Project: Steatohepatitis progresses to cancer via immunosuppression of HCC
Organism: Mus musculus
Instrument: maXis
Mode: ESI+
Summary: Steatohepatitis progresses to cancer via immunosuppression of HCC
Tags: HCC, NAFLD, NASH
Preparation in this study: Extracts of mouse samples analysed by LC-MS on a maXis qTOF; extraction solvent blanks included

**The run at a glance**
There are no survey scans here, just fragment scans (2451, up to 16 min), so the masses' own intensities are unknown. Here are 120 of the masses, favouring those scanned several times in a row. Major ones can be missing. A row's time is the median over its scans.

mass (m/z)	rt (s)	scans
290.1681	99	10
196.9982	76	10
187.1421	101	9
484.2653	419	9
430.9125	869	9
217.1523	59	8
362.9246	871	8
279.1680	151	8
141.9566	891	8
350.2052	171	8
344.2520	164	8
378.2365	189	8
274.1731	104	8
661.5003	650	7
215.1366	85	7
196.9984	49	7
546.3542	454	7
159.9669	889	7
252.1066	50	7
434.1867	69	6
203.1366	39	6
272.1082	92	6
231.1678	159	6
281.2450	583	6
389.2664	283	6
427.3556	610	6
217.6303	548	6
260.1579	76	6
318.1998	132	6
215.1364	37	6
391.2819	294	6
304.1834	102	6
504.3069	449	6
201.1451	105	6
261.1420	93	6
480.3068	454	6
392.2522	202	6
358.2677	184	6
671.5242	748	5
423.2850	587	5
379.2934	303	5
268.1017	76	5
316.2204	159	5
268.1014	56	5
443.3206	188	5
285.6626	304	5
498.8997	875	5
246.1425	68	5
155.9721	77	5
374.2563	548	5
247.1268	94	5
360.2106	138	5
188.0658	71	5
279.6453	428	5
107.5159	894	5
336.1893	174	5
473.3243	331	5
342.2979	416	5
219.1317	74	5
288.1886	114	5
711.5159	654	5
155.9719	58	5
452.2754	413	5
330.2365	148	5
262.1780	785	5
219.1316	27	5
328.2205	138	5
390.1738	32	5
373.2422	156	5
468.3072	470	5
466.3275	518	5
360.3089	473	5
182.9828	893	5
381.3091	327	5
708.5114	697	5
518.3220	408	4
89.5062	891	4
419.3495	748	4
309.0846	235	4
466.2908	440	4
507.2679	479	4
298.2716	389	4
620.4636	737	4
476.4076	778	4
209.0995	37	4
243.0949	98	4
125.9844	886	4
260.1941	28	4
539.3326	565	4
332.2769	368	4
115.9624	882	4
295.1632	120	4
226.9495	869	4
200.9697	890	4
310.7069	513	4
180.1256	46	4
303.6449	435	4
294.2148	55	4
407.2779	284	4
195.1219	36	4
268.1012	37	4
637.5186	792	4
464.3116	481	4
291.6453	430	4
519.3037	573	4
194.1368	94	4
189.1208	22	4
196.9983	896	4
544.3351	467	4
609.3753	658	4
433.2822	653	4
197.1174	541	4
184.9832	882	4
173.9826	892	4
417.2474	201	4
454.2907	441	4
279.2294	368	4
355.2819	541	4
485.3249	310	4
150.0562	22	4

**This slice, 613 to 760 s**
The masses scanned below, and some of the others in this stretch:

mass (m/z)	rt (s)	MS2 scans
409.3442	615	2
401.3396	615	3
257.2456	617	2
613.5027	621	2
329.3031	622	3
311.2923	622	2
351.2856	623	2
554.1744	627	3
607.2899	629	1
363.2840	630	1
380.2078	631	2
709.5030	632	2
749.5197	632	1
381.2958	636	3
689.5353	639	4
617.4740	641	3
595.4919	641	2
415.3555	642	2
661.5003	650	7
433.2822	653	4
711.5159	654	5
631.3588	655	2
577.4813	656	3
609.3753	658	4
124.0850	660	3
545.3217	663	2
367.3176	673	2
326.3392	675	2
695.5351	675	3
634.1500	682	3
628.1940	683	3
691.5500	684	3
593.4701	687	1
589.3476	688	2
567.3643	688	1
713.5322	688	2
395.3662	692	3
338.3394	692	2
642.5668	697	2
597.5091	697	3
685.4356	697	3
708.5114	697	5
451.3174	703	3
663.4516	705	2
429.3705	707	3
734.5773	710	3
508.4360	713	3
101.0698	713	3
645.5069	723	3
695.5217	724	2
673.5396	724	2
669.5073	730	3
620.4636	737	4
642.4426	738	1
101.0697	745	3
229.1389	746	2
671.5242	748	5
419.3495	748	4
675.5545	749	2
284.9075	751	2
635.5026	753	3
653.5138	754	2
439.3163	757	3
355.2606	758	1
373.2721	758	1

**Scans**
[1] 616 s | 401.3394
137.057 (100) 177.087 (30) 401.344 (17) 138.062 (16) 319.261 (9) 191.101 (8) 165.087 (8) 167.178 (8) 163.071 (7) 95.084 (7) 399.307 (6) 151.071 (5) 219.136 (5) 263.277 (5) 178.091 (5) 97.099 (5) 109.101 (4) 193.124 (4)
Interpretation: The ion is C27H45O2+. A better scan would help confirm this. Much of the strong signal is not assigned to this ion.

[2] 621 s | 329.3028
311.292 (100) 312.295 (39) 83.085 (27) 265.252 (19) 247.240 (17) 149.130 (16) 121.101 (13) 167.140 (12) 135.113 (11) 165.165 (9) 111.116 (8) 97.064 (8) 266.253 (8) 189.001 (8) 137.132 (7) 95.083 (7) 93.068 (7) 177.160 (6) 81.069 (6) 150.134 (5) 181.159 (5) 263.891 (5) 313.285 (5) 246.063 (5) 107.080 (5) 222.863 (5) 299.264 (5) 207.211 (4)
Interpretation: Fragments: 311.292 C20H39O2+, 83.085 C6H11+. Ion C20H41O3+, likely [M+H]+ of C20H40O3; structure open. Confidence 0.95. Class: Fatty Acyls.
Chance of each structure for C20H40O3 [M+H]+:
  ethyl 12-hydroxyoctadecanoate, CCCCCCC(O)CCCCCCCCCCC(=O)OCC 0.09
  ethyl 10-hydroxyoctadecanoate, CCCCCCCCC(O)CCCCCCCCC(=O)OCC 0.07
  ethyl 9-hydroxyoctadecanoate, CCCCCCCCCC(O)CCCCCCCC(=O)OCC 0.06
  other 0.78

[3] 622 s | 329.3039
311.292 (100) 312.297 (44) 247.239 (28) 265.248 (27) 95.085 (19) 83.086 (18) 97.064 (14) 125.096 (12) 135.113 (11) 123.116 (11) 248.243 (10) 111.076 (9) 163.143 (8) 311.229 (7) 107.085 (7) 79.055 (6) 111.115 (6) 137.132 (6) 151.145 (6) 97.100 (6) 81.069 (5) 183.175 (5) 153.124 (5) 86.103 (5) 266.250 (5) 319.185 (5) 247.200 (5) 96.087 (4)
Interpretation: Fragments: 311.292 C20H39O2+, 247.239 C18H31+. Ion C20H41O3+, likely [M+H]+ of C20H40O3; structure open. Confidence 0.95. Class: Fatty Acyls.
Chance of each structure for C20H40O3 [M+H]+:
  ethyl 12-hydroxyoctadecanoate, CCCCCCC(O)CCCCCCCCCCC(=O)OCC 0.09
  ethyl 10-hydroxyoctadecanoate, CCCCCCCCC(O)CCCCCCCCC(=O)OCC 0.07
  ethyl 9-hydroxyoctadecanoate, CCCCCCCCCC(O)CCCCCCCC(=O)OCC 0.06
  other 0.78

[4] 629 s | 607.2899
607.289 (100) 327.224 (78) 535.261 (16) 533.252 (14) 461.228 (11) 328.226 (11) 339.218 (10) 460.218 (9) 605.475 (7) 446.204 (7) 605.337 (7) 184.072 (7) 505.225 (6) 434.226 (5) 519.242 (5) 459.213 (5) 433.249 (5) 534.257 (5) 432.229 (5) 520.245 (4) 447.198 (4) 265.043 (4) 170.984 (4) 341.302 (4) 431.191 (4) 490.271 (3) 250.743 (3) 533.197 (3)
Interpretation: Tentative composition C36H39N4O5+. A better scan would help confirm this.

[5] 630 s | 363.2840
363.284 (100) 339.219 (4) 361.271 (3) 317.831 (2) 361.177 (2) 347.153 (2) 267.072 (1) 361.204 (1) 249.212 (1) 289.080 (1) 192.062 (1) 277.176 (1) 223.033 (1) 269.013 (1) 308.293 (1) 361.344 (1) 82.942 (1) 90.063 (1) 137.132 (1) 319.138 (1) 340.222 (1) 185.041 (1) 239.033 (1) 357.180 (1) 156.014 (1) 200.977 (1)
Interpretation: Tentative composition C21H40NaO3+. This ion alone may not settle the call.

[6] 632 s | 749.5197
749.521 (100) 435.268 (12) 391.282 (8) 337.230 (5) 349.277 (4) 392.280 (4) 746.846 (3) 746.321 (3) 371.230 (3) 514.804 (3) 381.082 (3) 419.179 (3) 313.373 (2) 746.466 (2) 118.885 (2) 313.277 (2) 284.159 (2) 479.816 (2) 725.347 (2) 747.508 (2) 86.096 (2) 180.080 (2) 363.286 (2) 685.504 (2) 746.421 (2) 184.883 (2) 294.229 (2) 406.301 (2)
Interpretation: Losses from the precursor: CH2O2 + H2O to 685.504. Low-mass fragments fit 86.096 C5H12N+.

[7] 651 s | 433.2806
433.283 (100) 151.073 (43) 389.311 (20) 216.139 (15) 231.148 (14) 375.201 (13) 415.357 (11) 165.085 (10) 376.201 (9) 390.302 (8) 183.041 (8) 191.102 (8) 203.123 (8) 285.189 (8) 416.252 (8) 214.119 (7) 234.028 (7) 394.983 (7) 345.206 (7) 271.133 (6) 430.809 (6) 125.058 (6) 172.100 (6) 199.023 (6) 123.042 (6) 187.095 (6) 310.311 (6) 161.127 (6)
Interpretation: The ion is C28H37N2O2+. A better scan would help confirm this.

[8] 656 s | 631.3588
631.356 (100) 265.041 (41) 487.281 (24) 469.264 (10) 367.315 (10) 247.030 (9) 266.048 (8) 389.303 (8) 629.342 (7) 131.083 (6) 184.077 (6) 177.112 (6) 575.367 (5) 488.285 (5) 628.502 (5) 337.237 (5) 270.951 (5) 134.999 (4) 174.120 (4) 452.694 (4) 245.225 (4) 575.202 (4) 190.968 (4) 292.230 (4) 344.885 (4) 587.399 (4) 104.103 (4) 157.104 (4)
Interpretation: Fragments: 469.264 C23H43NaO6P+, 177.112 C8H17O4+. Tentative composition C30H57NaO10P+.

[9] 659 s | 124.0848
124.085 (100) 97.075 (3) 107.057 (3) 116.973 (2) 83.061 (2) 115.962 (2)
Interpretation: Fragment formulas: 97.075 C5H9N2+, 83.061 C4H7N2+. The ion is C6H10N3+.

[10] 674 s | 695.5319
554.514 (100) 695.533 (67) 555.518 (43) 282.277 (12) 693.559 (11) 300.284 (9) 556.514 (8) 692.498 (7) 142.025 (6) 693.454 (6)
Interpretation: Likely inorganic or metal-containing ion. A better scan would help confirm this. Confidence 0.66.

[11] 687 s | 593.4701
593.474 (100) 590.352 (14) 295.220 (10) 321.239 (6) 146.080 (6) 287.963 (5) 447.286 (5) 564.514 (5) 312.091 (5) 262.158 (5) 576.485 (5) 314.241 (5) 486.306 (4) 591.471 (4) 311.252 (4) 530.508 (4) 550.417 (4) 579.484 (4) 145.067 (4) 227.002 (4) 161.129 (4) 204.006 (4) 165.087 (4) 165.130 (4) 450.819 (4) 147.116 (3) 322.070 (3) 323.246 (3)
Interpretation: Tentative composition C34H66NaO6+. This ion alone may not settle the call.

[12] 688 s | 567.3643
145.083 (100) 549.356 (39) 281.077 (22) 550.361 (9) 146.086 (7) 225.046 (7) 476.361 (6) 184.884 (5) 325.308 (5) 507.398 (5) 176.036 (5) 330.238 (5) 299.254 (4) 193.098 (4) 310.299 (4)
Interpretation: Losses from the precursor: H2O to 549.356.

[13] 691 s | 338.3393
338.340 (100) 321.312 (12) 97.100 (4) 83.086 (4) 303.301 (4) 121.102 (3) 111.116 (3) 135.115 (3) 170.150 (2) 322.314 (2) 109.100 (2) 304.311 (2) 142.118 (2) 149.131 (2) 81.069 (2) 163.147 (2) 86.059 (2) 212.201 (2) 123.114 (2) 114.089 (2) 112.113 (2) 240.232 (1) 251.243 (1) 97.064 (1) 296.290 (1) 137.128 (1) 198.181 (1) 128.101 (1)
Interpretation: Assigned product ions: 321.312 C22H41O+, 121.102 C9H13+, 97.100 C7H13+, 83.086 C6H11+. Tentatively the lipid FA 22:1 amide (C22H43NO, [M+H]+). Confidence 0.58.

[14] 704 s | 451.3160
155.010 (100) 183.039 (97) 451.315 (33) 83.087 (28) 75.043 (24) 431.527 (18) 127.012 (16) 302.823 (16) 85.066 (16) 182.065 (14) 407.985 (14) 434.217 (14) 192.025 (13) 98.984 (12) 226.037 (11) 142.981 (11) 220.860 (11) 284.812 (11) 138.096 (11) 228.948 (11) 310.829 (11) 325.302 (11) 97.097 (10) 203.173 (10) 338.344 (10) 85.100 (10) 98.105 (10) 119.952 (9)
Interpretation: Tentative composition C23H48O6P+. A better scan would help confirm this. Much of the strong signal is not assigned to this ion.

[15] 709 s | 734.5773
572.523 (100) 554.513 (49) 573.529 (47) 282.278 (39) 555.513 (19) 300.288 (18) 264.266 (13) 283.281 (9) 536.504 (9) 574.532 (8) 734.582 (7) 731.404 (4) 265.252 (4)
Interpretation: Assigned product ions: 572.523 C34H70NO5+, 555.513 C38H67O2+, 554.513 C34H68NO4+, 300.288 C18H38NO2+, 282.278 C18H36NO+, 264.266 C18H34N+. Ion C40H80NO10+, likely [M+H]+ of C40H79NO10; structure open. Confidence 0.97. Class: Sphingolipids.

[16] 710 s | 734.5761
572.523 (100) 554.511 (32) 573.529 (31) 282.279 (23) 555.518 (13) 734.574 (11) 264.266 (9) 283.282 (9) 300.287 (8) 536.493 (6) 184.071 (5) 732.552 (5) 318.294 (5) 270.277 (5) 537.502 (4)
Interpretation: Peaks explained: 572.523 C34H70NO5+, 555.518 C38H67O2+, 554.511 C34H68NO4+, 282.279 C18H36NO+. Ion C40H80NO10+, likely [M+H]+ of C40H79NO10; structure open. Confidence 0.97. Class: Sphingolipids.

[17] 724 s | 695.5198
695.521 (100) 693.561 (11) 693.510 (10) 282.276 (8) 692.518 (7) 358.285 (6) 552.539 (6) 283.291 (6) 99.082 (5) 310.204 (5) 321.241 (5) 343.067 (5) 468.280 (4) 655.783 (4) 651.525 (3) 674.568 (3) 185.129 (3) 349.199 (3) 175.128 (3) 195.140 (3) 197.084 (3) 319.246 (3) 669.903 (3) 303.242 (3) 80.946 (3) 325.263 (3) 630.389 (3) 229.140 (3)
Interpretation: Tentative composition C42H72NaO6+. This ion alone may not settle the call.

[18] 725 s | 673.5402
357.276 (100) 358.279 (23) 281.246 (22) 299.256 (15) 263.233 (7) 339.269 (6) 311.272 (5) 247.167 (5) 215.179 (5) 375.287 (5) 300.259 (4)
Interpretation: Fragment formulas: 357.276 C24H37O2+, 339.269 C24H35O+, 299.256 C18H35O3+, 281.246 C18H33O2+. [M+H]+ of C42H72O6; probably CCCCCCCCC=CCCCCCCCC(=O)OC1CCC2(C)C(C1)CC(O)C1C2CC(O)C2(C)C(C(C)CCC(=O)O)CCC12 or a near isomer. Confidence 0.78. Class: Steroids and steroid derivatives.

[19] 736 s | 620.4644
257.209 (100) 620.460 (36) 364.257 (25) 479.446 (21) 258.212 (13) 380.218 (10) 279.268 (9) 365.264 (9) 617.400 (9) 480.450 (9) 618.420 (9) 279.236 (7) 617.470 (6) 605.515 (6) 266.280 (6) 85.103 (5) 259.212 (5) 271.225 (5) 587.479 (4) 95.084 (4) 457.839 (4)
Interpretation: Peaks explained: 364.257 C18H39NO4P+, 257.209 C15H29O3+. Ion C33H67NO7P+, likely [M+H]+ of C33H66NO7P; structure open. Confidence 0.95. Class: Glycerophospholipids.

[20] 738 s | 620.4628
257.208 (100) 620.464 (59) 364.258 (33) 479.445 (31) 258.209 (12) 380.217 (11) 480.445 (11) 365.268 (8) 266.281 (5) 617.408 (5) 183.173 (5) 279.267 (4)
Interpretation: Assigned ions: 479.445 C31H59O3+, 380.217 C17H35NO6P+, 364.258 C18H39NO4P+, 279.267 C19H35O+, 257.208 C15H29O3+, 183.173 C12H23O+. Ion C33H67NO7P+, likely [M+H]+ of C33H66NO7P; structure open. Confidence 0.96. Class: Glycerophospholipids.

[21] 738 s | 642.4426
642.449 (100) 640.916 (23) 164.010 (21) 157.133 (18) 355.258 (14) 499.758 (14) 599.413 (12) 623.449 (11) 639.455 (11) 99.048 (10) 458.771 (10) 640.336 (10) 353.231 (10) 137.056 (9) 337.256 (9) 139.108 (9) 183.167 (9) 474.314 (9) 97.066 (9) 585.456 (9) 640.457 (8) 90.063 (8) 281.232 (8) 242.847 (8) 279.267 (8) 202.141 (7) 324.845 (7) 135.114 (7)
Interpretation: Comes out with scan 19, and the two masses fit one molecule, C33H66NO7P, as [M+H]+ there and [M+Na]+ here. That would make the ion C33H66NNaO7P+.

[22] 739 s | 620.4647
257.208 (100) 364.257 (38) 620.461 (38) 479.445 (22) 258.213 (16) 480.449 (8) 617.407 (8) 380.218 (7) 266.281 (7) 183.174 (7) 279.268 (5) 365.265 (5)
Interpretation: Peaks explained: 364.257 C18H39NO4P+, 257.208 C15H29O3+. Ion C33H67NO7P+, likely [M+H]+ of C33H66NO7P; structure open. Confidence 0.96. Class: Glycerophospholipids.

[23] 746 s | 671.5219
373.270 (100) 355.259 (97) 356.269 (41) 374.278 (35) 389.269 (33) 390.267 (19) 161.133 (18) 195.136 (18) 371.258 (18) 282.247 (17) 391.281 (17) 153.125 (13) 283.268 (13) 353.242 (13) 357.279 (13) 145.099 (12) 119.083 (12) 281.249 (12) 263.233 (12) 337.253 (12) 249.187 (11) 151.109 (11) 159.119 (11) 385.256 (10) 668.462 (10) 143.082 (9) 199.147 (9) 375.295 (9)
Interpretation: Peaks explained: 373.270 C24H37O3+, 355.259 C24H35O2+. [M+H]+ of C42H70O6; a weak lead is cholic acid-C18:2, CCCCCC=CCC=CCCCCCCCC(=O)OC1CCC2(C)C(C1)CC(O)C1C2CC(O)C2(C)C(C(C)CCC(=O)O)CCC12 or something close to it. Confidence 0.58. Class: Steroids and steroid derivatives.

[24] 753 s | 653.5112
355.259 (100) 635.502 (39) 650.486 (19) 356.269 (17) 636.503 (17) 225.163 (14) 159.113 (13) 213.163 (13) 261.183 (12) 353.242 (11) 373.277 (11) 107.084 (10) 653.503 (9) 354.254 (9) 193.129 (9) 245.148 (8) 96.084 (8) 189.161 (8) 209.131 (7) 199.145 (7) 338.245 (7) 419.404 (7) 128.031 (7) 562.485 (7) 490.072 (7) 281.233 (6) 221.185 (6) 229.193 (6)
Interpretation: Fragment formulas: 635.502 C40H68NaO4+, 353.242 C22H34NaO2+. Tentative composition C40H70NaO5+. Confidence 0.58.

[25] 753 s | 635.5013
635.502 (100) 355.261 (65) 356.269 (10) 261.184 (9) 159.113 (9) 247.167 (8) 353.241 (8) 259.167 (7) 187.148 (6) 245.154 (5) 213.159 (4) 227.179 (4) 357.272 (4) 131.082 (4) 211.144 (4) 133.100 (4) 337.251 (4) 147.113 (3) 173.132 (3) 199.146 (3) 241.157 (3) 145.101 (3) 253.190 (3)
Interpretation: The ion is best explained as C42H67O4+.

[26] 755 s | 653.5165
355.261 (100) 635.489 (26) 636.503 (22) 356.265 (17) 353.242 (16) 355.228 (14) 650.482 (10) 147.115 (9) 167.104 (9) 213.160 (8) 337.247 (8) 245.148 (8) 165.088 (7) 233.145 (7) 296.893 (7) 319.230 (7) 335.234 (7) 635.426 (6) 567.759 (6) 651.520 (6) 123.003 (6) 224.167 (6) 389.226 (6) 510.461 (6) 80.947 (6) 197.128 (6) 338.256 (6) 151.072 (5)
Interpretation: The ion is C42H69O5+. This ion alone may not settle the call. Confidence 0.91.

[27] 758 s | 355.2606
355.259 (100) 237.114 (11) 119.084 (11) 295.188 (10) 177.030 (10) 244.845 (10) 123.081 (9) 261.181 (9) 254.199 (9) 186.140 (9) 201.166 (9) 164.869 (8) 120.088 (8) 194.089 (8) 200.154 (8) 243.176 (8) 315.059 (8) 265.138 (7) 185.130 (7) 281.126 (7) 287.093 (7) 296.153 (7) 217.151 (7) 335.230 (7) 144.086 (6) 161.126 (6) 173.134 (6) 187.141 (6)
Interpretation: Tentative composition C24H35O2+. Possibly formed in the source.

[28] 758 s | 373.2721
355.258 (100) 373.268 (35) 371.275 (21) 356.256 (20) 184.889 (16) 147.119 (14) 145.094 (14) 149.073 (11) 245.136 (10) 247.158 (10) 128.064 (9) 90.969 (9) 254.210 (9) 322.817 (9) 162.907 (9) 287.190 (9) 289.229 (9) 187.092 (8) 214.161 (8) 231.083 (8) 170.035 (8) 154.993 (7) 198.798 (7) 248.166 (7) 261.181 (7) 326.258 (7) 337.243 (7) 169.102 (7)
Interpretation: Tentative composition C24H37O3+. Possibly formed in the source.

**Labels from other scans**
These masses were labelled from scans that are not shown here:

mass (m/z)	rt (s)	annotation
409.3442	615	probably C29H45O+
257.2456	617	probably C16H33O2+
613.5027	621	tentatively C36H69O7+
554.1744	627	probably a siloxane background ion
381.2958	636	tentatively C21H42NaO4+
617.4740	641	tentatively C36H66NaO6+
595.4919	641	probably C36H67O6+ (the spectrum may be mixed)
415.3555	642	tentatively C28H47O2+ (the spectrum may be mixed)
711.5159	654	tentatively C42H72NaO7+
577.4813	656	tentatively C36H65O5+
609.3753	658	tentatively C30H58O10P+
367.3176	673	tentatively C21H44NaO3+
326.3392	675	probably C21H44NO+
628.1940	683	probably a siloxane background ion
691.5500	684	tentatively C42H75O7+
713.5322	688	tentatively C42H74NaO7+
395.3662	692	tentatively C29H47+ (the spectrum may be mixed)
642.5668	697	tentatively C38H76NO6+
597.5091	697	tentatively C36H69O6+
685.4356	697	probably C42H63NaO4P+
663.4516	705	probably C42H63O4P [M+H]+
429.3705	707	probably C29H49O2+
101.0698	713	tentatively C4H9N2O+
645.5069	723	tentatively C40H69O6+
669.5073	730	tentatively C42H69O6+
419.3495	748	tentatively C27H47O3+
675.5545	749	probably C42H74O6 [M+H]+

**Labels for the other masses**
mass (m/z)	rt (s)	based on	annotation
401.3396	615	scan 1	probably C27H45O2+ (the spectrum may be mixed)
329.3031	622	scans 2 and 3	probably C20H40O3 [M+H]+
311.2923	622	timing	probably [M+H-H2O]+ of the molecule that gives 329.3031 (C20H40O3)
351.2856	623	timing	probably [M+Na]+ of the molecule that gives 329.3031 (C20H40O3)
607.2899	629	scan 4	tentatively C36H39N4O5+
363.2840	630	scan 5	tentatively C21H40NaO3+
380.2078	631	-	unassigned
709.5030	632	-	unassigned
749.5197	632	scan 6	unassigned
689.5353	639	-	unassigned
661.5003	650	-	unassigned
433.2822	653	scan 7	probably C28H37N2O2+
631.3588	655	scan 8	tentatively C30H57NaO10P+
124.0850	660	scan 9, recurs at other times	probably C6H10N3+ (perhaps background, or a peak's tail)
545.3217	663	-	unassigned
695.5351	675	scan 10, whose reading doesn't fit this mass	unassigned
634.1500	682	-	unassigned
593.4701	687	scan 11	tentatively C34H66NaO6+
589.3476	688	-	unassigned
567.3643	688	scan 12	unassigned
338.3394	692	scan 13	tentatively FA 22:1 amide, C22H43NO [M+H]+, usually a lab contaminant
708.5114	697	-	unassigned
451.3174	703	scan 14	tentatively C23H48O6P+ (the spectrum may be mixed)
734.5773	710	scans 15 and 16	probably C40H79NO10 [M+H]+
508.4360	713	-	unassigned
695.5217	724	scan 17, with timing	probably [M+Na]+ of the molecule that gives 673.5396 (C42H72O6)
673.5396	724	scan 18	likely CCCCCCCCC=CCCCCCCCC(=O)OC1CCC2(C)C(C1)CC(O)C1C2CC(O)C2(C)C(C(C)CCC(=O)O)CCC12 or an isomer, C42H72O6 [M+H]+
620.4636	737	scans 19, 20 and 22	probably C33H66NO7P [M+H]+
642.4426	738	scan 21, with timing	probably [M+Na]+ of the molecule that gives 620.4636 (C33H66NO7P)
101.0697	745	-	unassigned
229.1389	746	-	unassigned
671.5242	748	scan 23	tentatively cholic acid-C18:2 or an isomer, C42H70O6 [M+H]+
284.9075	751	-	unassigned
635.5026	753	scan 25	C42H67O4+
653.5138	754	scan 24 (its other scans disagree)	tentatively C40H70NaO5+
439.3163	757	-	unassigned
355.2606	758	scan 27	tentatively C24H35O2+
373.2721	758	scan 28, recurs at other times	tentatively C24H37O3+ (perhaps background, or a peak's tail)

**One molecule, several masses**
- At 622 s, 3 masses probably come from one molecule, C20H40O3: 329.3031 [M+H]+, 351.2856 [M+Na]+ and 311.2923 [M+H-H2O]+.
- At 724 s, 2 masses probably come from one molecule, likely CCCCCCCCC=CCCCCCCCC(=O)OC1CCC2(C)C(C1)CC(O)C1C2CC(O)C2(C)C(C(C)CCC(=O)O)CCC12 or an isomer (C42H72O6): 673.5396 [M+H]+ and 695.5217 [M+Na]+.
- At 737 s, 2 masses probably come from one molecule, C33H66NO7P: 620.4636 [M+H]+ and 642.4426 [M+Na]+.